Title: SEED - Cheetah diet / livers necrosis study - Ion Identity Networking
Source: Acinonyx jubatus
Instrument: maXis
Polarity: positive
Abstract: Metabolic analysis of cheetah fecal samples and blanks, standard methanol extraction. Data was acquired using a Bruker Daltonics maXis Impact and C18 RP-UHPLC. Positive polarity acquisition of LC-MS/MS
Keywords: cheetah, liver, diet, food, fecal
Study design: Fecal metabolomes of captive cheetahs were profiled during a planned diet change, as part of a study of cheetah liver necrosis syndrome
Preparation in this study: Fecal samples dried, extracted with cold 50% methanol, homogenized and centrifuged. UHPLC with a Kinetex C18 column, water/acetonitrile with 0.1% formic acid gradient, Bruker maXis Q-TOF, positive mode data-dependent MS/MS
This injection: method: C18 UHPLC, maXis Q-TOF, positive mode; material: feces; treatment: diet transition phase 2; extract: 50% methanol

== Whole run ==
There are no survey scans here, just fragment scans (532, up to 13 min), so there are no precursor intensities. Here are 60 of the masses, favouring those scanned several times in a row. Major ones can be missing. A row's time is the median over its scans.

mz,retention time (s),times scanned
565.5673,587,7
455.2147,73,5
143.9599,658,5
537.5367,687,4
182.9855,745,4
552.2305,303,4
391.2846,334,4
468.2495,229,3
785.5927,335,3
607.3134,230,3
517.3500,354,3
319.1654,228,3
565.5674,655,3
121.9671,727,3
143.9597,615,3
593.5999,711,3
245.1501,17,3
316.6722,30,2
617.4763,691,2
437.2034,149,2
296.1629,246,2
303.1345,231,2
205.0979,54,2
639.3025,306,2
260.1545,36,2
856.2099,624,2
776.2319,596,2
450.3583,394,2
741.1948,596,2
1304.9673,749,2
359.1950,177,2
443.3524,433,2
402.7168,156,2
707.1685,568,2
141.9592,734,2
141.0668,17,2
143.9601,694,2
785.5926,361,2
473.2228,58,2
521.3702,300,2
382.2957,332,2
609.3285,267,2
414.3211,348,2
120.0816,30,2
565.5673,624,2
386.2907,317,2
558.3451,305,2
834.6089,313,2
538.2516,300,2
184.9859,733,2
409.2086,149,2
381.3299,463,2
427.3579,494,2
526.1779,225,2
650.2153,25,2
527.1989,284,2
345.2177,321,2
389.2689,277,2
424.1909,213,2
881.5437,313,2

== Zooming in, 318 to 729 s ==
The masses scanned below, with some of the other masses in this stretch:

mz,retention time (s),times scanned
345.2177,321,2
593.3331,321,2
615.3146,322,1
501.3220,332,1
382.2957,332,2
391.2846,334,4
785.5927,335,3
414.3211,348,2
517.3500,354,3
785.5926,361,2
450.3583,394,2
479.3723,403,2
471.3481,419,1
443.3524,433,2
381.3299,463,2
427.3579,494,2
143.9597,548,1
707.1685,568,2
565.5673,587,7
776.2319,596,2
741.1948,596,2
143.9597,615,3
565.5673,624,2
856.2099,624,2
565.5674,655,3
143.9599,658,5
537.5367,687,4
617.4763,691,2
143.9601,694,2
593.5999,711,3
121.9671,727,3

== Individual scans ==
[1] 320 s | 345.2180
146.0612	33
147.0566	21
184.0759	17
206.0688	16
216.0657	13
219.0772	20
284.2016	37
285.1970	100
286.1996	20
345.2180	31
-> C20H29N2O3+; most likely C20H28N2O3 as [M+H]+. No structure assigned.
Annotated peaks: 345.2180 C20H29N2O3+ precursor | 285.1970 C18H25N2O+ | 284.2016 C19H26NO+ | 219.0772 C11H11N2O3+ | 216.0657 C12H10NO3+ | 206.0688 C10H10N2O3+• | 184.0759 C12H10NO+ | 147.0566 C8H7N2O+ | 146.0612 C9H8NO+

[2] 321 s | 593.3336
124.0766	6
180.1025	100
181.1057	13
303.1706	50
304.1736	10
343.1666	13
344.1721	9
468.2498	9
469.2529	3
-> [M+H]+ of C33H44N4O6; best candidate, uncertain: Urobilinogen, CCC1=C(C)C(Cc2[nH]c(Cc3[nH]c(CC4NC(=O)C(C)=C4CC)c(C)c3CCC(=O)O)c(CCC(=O)O)c2C)NC1=O. Likely class: Tetrapyrroles and derivatives.
Candidates for C33H44N4O6 [M+H]+, with the chance of each: Urobilinogen, CCC1=C(C)C(Cc2[nH]c(Cc3[nH]c(CC4NC(=O)C(C)=C4CC)c(C)c3CCC(=O)O)c(CCC(=O)O)c2C)NC1=O: 0.69 | CCC1=C(C)C(Cc2[nH]c(Cc3[nH]c(CC4NC(=O)C(CC)=C4C)c(C)c3CCC(=O)O)c(CCC(=O)O)c2C)NC1=O: 0.06 | not listed: 0.25
Annotated peaks: 468.2498 C26H34N3O5+ | 343.1666 C19H23N2O4+ | 303.1706 C17H23N2O3+ | 180.1025 C10H14NO2+ | 124.0766 C7H10NO+

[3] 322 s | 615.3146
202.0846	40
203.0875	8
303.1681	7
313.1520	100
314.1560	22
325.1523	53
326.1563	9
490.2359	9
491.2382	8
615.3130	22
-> Comes out with scan 2, and together they fit one molecule, C33H44N4O6, as [M+H]+ there and [M+Na]+ here. [M+Na]+ of C33H44N4O6, probably Urobilinogen, CCC1=C(C)C(Cc2[nH]c(Cc3[nH]c(CC4NC(=O)C(C)=C4CC)c(C)c3CCC(=O)O)c(CCC(=O)O)c2C)NC1=O. Likely class: Tetrapyrroles and derivatives.
Candidates for C33H44N4O6 [M+Na]+, with the chance of each: Urobilinogen, CCC1=C(C)C(Cc2[nH]c(Cc3[nH]c(CC4NC(=O)C(C)=C4CC)c(C)c3CCC(=O)O)c(CCC(=O)O)c2C)NC1=O: 0.70 | CCC1=C(C)C(Cc2[nH]c(Cc3[nH]c(CC4NC(=O)C(CC)=C4C)c(C)c3CCC(=O)O)c(CCC(=O)O)c2C)NC1=O: 0.08 | not listed: 0.22
Annotated peaks: 615.3130 C33H44N4NaO6+ precursor | 313.1520 C13H21N4O5+ | 202.0846 C10H13NNaO2+

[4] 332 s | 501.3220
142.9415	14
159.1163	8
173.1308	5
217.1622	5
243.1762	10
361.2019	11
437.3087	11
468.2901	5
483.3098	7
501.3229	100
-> Best ion formula, uncertain: C30H45O6+.

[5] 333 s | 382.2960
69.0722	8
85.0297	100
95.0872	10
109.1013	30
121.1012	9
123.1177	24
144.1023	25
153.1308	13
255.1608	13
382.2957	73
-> Best ion formula, uncertain: C22H40NO4+. A better scan would help confirm this.
Annotated peaks: 382.2957 C22H40NO4+ precursor | 255.1608 C14H23O4+ | 144.1023 C7H14NO2+ | 123.1177 C9H15+ | 121.1012 C9H13+ | 109.1013 C8H13+ | 85.0297 C4H5O2+

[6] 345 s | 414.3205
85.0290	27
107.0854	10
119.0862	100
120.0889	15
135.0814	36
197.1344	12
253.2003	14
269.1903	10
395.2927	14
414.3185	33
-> The ion is C23H44NO5+. A better scan would help confirm this.
Annotated peaks: 414.3185 C23H44NO5+ precursor | 197.1344 C15H17+ | 135.0814 C9H11O+ | 119.0862 C9H11+ | 107.0854 C8H11+ | 85.0290 C4H5O2+

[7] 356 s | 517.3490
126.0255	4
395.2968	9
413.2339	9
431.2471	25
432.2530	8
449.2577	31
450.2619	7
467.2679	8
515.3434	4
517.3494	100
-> Best ion formula, uncertain: C29H50NaO6+.

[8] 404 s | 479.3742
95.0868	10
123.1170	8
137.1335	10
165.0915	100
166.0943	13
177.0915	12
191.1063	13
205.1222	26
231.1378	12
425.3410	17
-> [M+H]+ of C29H50O5; a weak lead is Cc1c(C)c2c(c(C)c1O)CCC(C)(CCCC(C)CCCC(C)(O)CCC(O)C(C)(C)O)O2 or something close to it. Likely class: Prenol lipids. A better scan would help confirm this.
Candidates for C29H50O5 [M+H]+, with the chance of each: Cc1c(C)c2c(c(C)c1O)CCC(C)(CCCC(C)CCCC(C)(O)CCC(O)C(C)(C)O)O2: 0.41 | Cc1c(C)c2c(c(C)c1O)CCC(C)(CCCC(CO)CCCC(CO)CCCC(C)CO)O2: 0.08 | CCC(O)C(O)CCC(C)(O)CCCC(C)CCCC1(C)CCc2c(C)c(O)c(C)c(C)c2O1: 0.06 | not listed: 0.45
Annotated peaks: 177.0915 C11H13O2+ | 165.0915 C10H13O2+ | 137.1335 C10H17+ | 123.1170 C9H15+ | 95.0868 C7H11+

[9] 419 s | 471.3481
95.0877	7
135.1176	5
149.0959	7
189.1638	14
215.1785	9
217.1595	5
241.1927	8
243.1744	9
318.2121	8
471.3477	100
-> The ion is C30H47O4+.

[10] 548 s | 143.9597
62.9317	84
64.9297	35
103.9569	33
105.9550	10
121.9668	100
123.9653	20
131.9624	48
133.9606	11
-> Reads as inorganic or metal-containing ion.

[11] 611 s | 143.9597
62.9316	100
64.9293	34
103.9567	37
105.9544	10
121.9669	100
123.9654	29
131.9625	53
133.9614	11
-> Reads as inorganic or metal-containing ion.

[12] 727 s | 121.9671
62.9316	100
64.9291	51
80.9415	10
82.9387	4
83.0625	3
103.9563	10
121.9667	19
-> Reads as inorganic or metal-containing ion. A better scan would help confirm this.

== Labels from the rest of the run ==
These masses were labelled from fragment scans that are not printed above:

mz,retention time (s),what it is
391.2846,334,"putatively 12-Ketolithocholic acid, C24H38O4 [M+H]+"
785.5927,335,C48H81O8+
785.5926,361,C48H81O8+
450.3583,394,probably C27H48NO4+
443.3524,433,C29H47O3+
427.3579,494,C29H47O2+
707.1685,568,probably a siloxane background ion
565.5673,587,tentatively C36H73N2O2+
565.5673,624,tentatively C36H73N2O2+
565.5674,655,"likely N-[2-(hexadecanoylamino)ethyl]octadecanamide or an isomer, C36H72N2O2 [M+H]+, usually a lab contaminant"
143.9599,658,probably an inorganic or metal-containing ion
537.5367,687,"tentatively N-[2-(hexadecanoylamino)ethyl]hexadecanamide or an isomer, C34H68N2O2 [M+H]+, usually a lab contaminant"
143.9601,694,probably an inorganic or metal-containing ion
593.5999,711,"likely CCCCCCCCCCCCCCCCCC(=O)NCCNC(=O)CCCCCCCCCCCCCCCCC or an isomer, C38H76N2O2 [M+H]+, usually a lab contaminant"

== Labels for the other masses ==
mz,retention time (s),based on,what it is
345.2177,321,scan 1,probably C20H28N2O3 [M+H]+
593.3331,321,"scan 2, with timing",probably [M+H]+ of the molecule that gives 615.3146 (likely Urobilinogen)
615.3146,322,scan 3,"likely Urobilinogen, C33H44N4O6 [M+Na]+"
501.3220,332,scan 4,tentatively C30H45O6+
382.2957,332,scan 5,tentatively C22H40NO4+
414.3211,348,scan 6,probably C23H44NO5+
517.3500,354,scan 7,tentatively C29H50NaO6+
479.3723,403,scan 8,"tentatively Cc1c(C)c2c(c(C)c1O)CCC(C)(CCCC(C)CCCC(C)(O)CCC(O)C(C)(C)O)O2 or an isomer, C29H50O5 [M+H]+"
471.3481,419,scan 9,probably C30H47O4+
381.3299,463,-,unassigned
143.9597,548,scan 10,probably an inorganic or metal-containing ion
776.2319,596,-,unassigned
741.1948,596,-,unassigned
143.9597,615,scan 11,probably an inorganic or metal-containing ion
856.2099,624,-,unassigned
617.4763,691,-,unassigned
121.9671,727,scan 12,probably an inorganic or metal-containing ion

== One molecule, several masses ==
- At 322 s, 2 masses probably come from one molecule, likely Urobilinogen (C33H44N4O6): 615.3146 [M+Na]+ and 593.3331 [M+H]+.